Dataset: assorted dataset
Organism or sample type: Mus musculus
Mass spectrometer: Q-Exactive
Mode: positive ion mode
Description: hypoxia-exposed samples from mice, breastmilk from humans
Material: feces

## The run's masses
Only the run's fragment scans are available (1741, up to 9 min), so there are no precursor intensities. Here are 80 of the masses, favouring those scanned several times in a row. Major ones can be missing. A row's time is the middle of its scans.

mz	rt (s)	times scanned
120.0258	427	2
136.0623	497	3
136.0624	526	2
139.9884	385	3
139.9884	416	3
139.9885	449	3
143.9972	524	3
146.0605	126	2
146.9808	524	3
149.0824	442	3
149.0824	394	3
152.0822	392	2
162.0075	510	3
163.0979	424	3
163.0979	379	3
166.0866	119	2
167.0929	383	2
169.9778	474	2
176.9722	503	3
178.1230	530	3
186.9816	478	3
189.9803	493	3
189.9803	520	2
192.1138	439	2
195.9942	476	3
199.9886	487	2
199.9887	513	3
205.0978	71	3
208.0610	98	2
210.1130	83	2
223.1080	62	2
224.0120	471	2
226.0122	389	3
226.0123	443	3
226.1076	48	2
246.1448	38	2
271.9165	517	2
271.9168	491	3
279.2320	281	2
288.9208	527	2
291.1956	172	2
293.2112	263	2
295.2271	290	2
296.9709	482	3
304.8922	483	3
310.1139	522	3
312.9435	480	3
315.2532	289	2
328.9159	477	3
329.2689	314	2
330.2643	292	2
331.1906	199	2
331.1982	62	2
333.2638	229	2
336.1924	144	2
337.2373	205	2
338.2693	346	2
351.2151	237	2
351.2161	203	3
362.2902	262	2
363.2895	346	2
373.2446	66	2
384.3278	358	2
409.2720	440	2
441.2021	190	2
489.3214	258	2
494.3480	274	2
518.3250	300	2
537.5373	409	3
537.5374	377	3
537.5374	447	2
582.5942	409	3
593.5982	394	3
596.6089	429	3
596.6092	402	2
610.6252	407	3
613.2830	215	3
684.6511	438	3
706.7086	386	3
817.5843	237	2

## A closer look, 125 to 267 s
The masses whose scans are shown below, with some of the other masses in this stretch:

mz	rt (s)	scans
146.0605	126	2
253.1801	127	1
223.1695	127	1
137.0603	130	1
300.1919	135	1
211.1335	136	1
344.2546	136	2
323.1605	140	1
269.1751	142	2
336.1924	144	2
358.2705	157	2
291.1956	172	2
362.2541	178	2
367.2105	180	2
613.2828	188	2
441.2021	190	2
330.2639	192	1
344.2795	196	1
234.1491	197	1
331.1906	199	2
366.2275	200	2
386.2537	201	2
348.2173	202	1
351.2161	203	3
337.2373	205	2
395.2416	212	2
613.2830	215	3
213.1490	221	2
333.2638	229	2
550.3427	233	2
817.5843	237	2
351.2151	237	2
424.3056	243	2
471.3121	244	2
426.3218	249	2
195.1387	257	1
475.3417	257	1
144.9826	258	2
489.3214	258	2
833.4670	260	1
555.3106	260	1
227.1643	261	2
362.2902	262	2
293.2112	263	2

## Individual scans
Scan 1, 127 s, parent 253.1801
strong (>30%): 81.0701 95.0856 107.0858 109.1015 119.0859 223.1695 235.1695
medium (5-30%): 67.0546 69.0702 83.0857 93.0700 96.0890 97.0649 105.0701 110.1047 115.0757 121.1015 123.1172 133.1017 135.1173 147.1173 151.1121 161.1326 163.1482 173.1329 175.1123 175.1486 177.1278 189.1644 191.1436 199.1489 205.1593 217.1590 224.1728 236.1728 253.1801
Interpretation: Likely formula C15H24O3 ([M+H]+, ion C15H25O3+). Estimated probability 0.88.
Peak assignments: 253.1801 = C15H25O3+ (precursor); 235.1695 = C15H23O2+; 223.1695 = C14H23O2+; 217.1590 = C15H21O+; 205.1593 = C14H21O+; 199.1489 = C15H19+; 191.1436 = C13H19O+; 189.1644 = C14H21+; 177.1278 = C12H17O+; 175.1486 = C13H19+; 175.1123 = C12H15O+; 173.1329 = C13H17+; 163.1482 = C12H19+; 161.1326 = C12H17+; 151.1121 = C10H15O+; 147.1173 = C11H15+; 135.1173 = C10H15+; 133.1017 = C10H13+; 123.1172 = C9H15+; 121.1015 = C9H13+; 119.0859 = C9H11+; 115.0757 = C6H11O2+; 109.1015 = C8H13+; 107.0858 = C8H11+; 105.0701 = C8H9+; 97.0649 = C6H9O+; 95.0856 = C7H11+; 93.0700 = C7H9+; 83.0857 = C6H11+; 81.0701 = C6H9+; 69.0702 = C5H9+; 67.0546 = C5H7+

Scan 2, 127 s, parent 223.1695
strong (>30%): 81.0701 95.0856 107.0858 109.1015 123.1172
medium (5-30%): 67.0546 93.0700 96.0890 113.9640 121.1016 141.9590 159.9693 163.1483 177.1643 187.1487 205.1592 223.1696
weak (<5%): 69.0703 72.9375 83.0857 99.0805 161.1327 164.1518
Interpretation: Composition C14H23O2+; not identified further. Estimated probability 1.00.
Peak assignments: 223.1696 = C14H23O2+ (precursor); 205.1592 = C14H21O+; 187.1487 = C14H19+; 177.1643 = C13H21+; 163.1483 = C12H19+; 161.1327 = C12H17+; 123.1172 = C9H15+; 121.1016 = C9H13+; 109.1015 = C8H13+; 107.0858 = C8H11+; 99.0805 = C6H11O+; 95.0856 = C7H11+; 93.0700 = C7H9+; 83.0857 = C6H11+; 81.0701 = C6H9+; 69.0703 = C5H9+; 67.0546 = C5H7+

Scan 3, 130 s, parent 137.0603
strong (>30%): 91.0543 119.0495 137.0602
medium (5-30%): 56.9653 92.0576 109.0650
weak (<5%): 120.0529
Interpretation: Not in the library, but it fragments like 2-Aminobenzoic acid (Nc1ccccc1C(=O)O) offset by -0.9952 = +CH -N. 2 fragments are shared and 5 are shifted. Likely C8H8O2, observed as [M+H]+.
Peak assignments: 137.0602 = C8H9O2+ (precursor); 119.0495 = C8H7O+; 109.0650 = C7H9O+; 91.0543 = C7H7+

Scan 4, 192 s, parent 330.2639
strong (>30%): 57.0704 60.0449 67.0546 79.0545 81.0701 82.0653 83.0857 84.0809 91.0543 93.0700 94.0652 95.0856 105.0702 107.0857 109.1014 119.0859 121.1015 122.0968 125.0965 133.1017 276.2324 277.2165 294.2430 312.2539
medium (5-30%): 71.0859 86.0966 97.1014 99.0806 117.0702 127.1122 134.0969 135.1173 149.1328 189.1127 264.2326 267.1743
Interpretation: Likely formula C18H35NO4 ([M+H]+, ion C18H36NO4+). Estimated probability 0.96.
Peak assignments: 312.2539 = C18H34NO3+; 294.2430 = C18H32NO2+; 277.2165 = C18H29O2+; 276.2324 = C18H30NO+; 264.2326 = C17H30NO+; 189.1127 = C9H17O4+; 149.1328 = C11H17+; 135.1173 = C10H15+; 134.0969 = C9H12N+; 133.1017 = C10H13+; 127.1122 = C8H15O+; 125.0965 = C8H13O+; 122.0968 = C8H12N+; 121.1015 = C9H13+; 119.0859 = C9H11+; 117.0702 = C9H9+; 109.1014 = C8H13+; 107.0857 = C8H11+; 105.0702 = C8H9+; 99.0806 = C6H11O+; 97.1014 = C7H13+; 95.0856 = C7H11+; 94.0652 = C6H8N+; 93.0700 = C7H9+; 91.0543 = C7H7+; 86.0966 = C5H12N+; 84.0809 = C5H10N+; 83.0857 = C6H11+; 82.0653 = C5H8N+; 81.0701 = C6H9+; 79.0545 = C6H7+; 71.0859 = C5H11+; 67.0546 = C5H7+; 60.0449 = C2H6NO+; 57.0704 = C4H9+

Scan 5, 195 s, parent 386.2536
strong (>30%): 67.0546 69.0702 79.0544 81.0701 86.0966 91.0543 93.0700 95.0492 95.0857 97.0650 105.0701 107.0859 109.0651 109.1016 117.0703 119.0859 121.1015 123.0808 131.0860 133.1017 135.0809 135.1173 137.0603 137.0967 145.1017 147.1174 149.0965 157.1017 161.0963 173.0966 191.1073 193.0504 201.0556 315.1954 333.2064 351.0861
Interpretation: Composition C20H36NO6+; not identified further. Estimated probability 1.00.
Peak assignments: 333.2064 = C20H29O4+; 315.1954 = C20H27O3+; 201.0556 = C12H9O3+; 193.0504 = C10H9O4+; 191.1073 = C12H15O2+; 173.0966 = C12H13O+; 161.0963 = C11H13O+; 157.1017 = C12H13+; 149.0965 = C10H13O+; 147.1174 = C11H15+; 145.1017 = C11H13+; 137.0967 = C9H13O+; 137.0603 = C8H9O2+; 135.1173 = C10H15+; 135.0809 = C9H11O+; 133.1017 = C10H13+; 131.0860 = C10H11+; 123.0808 = C8H11O+; 121.1015 = C9H13+; 119.0859 = C9H11+; 117.0703 = C9H9+; 109.1016 = C8H13+; 109.0651 = C7H9O+; 107.0859 = C8H11+; 105.0701 = C8H9+; 97.0650 = C6H9O+; 95.0857 = C7H11+; 95.0492 = C6H7O+; 93.0700 = C7H9+; 91.0543 = C7H7+; 81.0701 = C6H9+; 79.0544 = C6H7+; 69.0702 = C5H9+; 67.0546 = C5H7+

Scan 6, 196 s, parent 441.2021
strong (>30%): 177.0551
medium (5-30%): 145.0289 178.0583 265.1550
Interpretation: [M+H]+ of Diferuloyl putrescine (C24H28N2O6); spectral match. COc1cc(C=CC(=O)NCCCCNC(=O)C=Cc2ccc(O)c(OC)c2)ccc1O.
Peak assignments: 265.1550 = C14H21N2O3+ (*NCCCCNC(=O)C=Cc1ccc(O)c(OC)c1); 177.0551 = C10H9O3+ feruloyl acylium; 145.0289 = C9H5O2+

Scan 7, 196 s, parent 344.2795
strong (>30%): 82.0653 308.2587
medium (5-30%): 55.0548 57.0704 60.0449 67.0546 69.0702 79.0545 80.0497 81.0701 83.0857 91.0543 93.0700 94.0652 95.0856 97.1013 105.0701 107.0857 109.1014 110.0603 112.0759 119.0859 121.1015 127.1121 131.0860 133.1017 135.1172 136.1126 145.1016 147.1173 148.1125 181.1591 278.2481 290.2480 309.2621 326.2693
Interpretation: Composition C19H38NO4+; not identified further. Estimated probability 0.99.
Peak assignments: 326.2693 = C19H36NO3+; 308.2587 = C19H34NO2+; 290.2480 = C19H32NO+; 278.2481 = C18H32NO+; 181.1591 = C12H21O+; 148.1125 = C10H14N+; 147.1173 = C11H15+; 145.1016 = C11H13+; 136.1126 = C9H14N+; 135.1172 = C10H15+; 133.1017 = C10H13+; 131.0860 = C10H11+; 127.1121 = C8H15O+; 121.1015 = C9H13+; 119.0859 = C9H11+; 112.0759 = C6H10NO+; 110.0603 = C6H8NO+; 109.1014 = C8H13+; 107.0857 = C8H11+; 105.0701 = C8H9+; 97.1013 = C7H13+; 95.0856 = C7H11+; 94.0652 = C6H8N+; 93.0700 = C7H9+; 91.0543 = C7H7+; 83.0857 = C6H11+; 82.0653 = C5H8N+; 81.0701 = C6H9+; 80.0497 = C5H6N+; 79.0545 = C6H7+; 69.0702 = C5H9+; 67.0546 = C5H7+; 60.0449 = C2H6NO+; 57.0704 = C4H9+; 55.0548 = C4H7+

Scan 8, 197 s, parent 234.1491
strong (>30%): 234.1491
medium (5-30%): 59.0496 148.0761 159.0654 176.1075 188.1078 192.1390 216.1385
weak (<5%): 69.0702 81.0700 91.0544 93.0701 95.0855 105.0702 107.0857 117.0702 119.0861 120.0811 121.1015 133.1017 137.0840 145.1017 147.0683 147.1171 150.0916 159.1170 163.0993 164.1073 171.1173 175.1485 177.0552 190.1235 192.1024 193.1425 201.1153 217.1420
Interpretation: Composition C14H20NO2+; not identified further. Estimated probability 0.97.
Peak assignments: 234.1491 = C14H20NO2+ (precursor); 216.1385 = C14H18NO+; 192.1390 = C12H18NO+; 192.1024 = C11H14NO2+; 190.1235 = C12H16NO+; 188.1078 = C12H14NO+; 176.1075 = C11H14NO+; 175.1485 = C13H19+; 171.1173 = C13H15+; 164.1073 = C10H14NO+; 163.0993 = C10H13NO+•; 159.1170 = C12H15+; 150.0916 = C9H12NO+; 148.0761 = C9H10NO+; 147.1171 = C11H15+; 147.0683 = C9H9NO+•; 145.1017 = C11H13+; 137.0840 = C8H11NO+•; 133.1017 = C10H13+; 121.1015 = C9H13+; 120.0811 = C8H10N+; 119.0861 = C9H11+; 117.0702 = C9H9+; 107.0857 = C8H11+; 105.0702 = C8H9+; 95.0855 = C7H11+; 93.0701 = C7H9+; 91.0544 = C7H7+; 81.0700 = C6H9+; 69.0702 = C5H9+; 59.0496 = C3H7O+

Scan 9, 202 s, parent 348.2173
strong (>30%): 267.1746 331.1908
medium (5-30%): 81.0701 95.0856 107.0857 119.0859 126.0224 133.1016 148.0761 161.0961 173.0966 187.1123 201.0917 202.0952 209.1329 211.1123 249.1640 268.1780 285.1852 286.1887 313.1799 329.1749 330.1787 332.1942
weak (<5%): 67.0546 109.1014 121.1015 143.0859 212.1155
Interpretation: Likely formula C20H26O4 ([M+NH4]+, ion C20H30NO4+). Estimated probability 0.97.
Peak assignments: 331.1908 = C20H27O4+; 313.1799 = C20H25O3+; 285.1852 = C19H25O2+; 267.1746 = C19H23O+; 249.1640 = C19H21+; 201.0917 = C13H13O2+; 187.1123 = C13H15O+; 173.0966 = C12H13O+; 161.0961 = C11H13O+; 143.0859 = C11H11+; 133.1016 = C10H13+; 121.1015 = C9H13+; 119.0859 = C9H11+; 109.1014 = C8H13+; 107.0857 = C8H11+; 95.0856 = C7H11+; 81.0701 = C6H9+; 67.0546 = C5H7+
Structure candidates for C20H26O4 [M+NH4]+, most likely first: 15-Hydroxy-7-oxodehydroabietic acid, CC(C)(O)c1ccc2c(c1)C(=O)CC1C(C)(C(=O)O)CCCC21C 0.12; C=C1C(=O)C23CCC4C(C)(C(=O)O)CCCC4(C)C2=CCC1(O)C3 0.05; C=C1C(=O)C23CCC4C5(C)CCCC4(OC5=O)C2(C)CCC1(O)C3 0.04; none of these 0.79

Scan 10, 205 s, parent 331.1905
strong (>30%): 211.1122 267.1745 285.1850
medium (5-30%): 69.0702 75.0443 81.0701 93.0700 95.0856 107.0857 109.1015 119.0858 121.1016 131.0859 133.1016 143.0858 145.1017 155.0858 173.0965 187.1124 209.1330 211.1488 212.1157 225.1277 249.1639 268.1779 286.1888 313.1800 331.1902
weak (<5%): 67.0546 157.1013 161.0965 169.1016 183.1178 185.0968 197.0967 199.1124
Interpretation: Comes out with scan 9, and the two masses fit one molecule, C20H26O4, as [M+NH4]+ there and [M+H]+ here. So this ion is probably C20H27O4+.
Peak assignments: 331.1902 = C20H27O4+ (precursor); 313.1800 = C20H25O3+; 285.1850 = C19H25O2+; 267.1745 = C19H23O+; 249.1639 = C19H21+; 225.1277 = C16H17O+; 211.1488 = C16H19+; 211.1122 = C15H15O+; 209.1330 = C16H17+; 199.1124 = C14H15O+; 197.0967 = C14H13O+; 187.1124 = C13H15O+; 185.0968 = C13H13O+; 183.1178 = C14H15+; 173.0965 = C12H13O+; 169.1016 = C13H13+; 161.0965 = C11H13O+; 157.1013 = C12H13+; 155.0858 = C12H11+; 145.1017 = C11H13+; 143.0858 = C11H11+; 133.1016 = C10H13+; 131.0859 = C10H11+; 121.1016 = C9H13+; 119.0858 = C9H11+; 109.1015 = C8H13+; 107.0857 = C8H11+; 95.0856 = C7H11+; 93.0700 = C7H9+; 81.0701 = C6H9+; 75.0443 = C3H7O2+; 69.0702 = C5H9+; 67.0546 = C5H7+

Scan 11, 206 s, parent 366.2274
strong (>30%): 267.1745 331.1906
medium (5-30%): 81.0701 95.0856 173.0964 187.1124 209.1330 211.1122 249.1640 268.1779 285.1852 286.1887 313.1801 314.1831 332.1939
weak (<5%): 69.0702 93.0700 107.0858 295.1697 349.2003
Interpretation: Likely formula C20H28O5 ([M+NH4]+, ion C20H32NO5+). Estimated probability 0.93.
Peak assignments: 331.1906 = C20H27O4+; 313.1801 = C20H25O3+; 295.1697 = C20H23O2+; 285.1852 = C19H25O2+; 267.1745 = C19H23O+; 249.1640 = C19H21+; 187.1124 = C13H15O+; 173.0964 = C12H13O+; 107.0858 = C8H11+; 95.0856 = C7H11+; 93.0700 = C7H9+; 81.0701 = C6H9+; 69.0702 = C5H9+

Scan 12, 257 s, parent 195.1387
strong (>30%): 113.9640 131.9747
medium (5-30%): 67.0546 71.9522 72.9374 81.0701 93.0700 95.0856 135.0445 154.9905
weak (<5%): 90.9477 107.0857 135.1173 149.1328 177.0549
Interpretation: Likely formula C12H18O2 ([M+H]+, ion C12H19O2+). Much of the strong signal is not assigned to this ion.

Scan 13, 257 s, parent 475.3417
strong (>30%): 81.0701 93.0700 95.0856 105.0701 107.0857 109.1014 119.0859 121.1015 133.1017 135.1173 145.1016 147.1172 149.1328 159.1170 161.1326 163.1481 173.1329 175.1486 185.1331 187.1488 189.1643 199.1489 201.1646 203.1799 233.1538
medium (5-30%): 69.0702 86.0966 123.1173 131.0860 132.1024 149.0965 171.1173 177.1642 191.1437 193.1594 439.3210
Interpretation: Neutral losses: 2 H2O to 439.3210. Low-mass fragments fit 173.1329 C13H17+, 171.1173 C13H15+, 163.1481 C12H19+, 161.1326 C12H17+, 159.1170 C12H15+, 149.1328 C11H17+, 149.0965 C10H13O+, 147.1172 C11H15+, 145.1016 C11H13+, 135.1173 C10H15+, 133.1017 C10H13+, 132.1024 C6H14NO2+, 131.0860 C10H11+, 123.1173 C9H15+, 121.1015 C9H13+, 119.0859 C9H11+, 109.1014 C8H13+, 107.0857 C8H11+, 105.0701 C8H9+, 95.0856 C7H11+, 93.0700 C7H9+, 86.0966 C5H12N+, 81.0701 C6H9+, 69.0702 C5H9+. Often a marker: 86.0966 (leucine or isoleucine immonium); isomers are possible. No formula scored well. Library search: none.

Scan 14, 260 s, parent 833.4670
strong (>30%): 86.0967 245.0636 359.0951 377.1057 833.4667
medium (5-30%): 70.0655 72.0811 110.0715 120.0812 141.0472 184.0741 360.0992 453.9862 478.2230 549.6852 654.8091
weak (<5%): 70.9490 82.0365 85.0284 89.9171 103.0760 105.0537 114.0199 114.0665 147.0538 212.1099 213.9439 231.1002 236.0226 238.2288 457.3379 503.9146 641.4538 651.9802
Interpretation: Low-mass fragments fit 120.0812 C8H10N+, 114.0665 C4H8N3O+, 110.0715 C5H8N3+, 103.0760 C5H11O2+, 86.0967 C5H12N+, 85.0284 C4H5O2+, 72.0811 C4H10N+, 70.0655 C4H8N+. Often a marker: 110.0715 (histidine immonium), 70.0655 (proline immonium); isomers are possible. No formula scored well. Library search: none.

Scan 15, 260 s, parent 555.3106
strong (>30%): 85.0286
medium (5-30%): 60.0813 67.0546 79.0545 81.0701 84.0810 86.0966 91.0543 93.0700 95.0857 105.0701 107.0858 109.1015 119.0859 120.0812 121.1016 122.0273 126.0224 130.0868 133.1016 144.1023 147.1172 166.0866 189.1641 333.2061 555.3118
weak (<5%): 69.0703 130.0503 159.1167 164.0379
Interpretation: Formula candidates: C28H47N2O7S+, score 0.68. Under C28H47N2O7S+: assigned ions: 333.2061 C20H29O4+, 189.1641 C14H21+, 166.0866 C9H12NO2+, 164.0379 C5H10NO3S+, 159.1167 C12H15+, 147.1172 C11H15+, 144.1023 C7H14NO2+, 133.1016 C10H13+, 130.0868 C6H12NO2+, 130.0503 C5H8NO3+, 126.0224 C2H8NO3S+, 122.0273 C3H8NO2S+, 121.1016 C9H13+, 120.0812 C8H10N+, 119.0859 C9H11+, 109.1015 C8H13+, 107.0858 C8H11+, 105.0701 C8H9+, 95.0857 C7H11+, 93.0700 C7H9+, 91.0543 C7H7+, 86.0966 C5H12N+, 85.0286 C4H5O2+, 84.0810 C5H10N+, 81.0701 C6H9+, 79.0545 C6H7+, 69.0703 C5H9+, 67.0546 C5H7+, 60.0813 C3H10N+. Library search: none.

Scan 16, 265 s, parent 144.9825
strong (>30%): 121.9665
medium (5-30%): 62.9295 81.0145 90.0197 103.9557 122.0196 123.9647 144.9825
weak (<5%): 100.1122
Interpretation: Likely inorganic or metal-containing ion. Estimated probability 0.80.

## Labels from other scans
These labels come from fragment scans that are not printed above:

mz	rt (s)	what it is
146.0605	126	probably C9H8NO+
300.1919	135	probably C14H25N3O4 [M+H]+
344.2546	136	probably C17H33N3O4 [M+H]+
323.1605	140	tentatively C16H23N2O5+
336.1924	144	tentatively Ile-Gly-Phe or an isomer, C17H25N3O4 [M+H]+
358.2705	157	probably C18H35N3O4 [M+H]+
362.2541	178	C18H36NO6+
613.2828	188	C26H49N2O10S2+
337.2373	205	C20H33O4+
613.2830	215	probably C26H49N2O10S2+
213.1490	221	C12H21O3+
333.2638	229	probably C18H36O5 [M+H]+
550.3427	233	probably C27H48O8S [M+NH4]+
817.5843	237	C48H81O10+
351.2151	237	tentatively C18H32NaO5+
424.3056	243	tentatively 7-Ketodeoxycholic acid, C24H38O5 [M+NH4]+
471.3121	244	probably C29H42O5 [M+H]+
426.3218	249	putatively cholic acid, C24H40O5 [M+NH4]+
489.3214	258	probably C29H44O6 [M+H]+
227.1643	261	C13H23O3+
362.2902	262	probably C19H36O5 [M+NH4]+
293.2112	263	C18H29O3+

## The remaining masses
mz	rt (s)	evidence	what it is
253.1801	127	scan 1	probably C15H24O3 [M+H]+
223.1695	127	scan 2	C14H23O2+
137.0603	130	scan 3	probably C8H8O2 [M+H]+
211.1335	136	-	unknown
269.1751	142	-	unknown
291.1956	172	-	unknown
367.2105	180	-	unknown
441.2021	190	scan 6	putatively Diferuloyl putrescine, C24H28N2O6 [M+H]+
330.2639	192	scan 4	probably C18H35NO4 [M+H]+
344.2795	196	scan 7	C19H38NO4+
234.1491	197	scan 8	C14H20NO2+
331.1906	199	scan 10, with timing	probably [M+H-H2O]+ of the molecule that gives 366.2275 (C20H28O5)
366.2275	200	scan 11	probably C20H28O5 [M+NH4]+
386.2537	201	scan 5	C20H36NO6+
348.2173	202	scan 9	probably C20H26O4 [M+NH4]+
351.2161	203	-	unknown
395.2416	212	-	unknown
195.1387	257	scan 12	probably C12H18O2 [M+H]+ (the spectrum may be mixed)
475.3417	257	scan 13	unknown
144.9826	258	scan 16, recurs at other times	probably an inorganic or metal-containing ion (perhaps background, or a peak's tail)
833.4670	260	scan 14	unknown
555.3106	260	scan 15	unknown

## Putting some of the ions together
- At 200 s, 2 masses probably come from one molecule, C20H28O5: 366.2275 [M+NH4]+ and 331.1906 [M+H-H2O]+.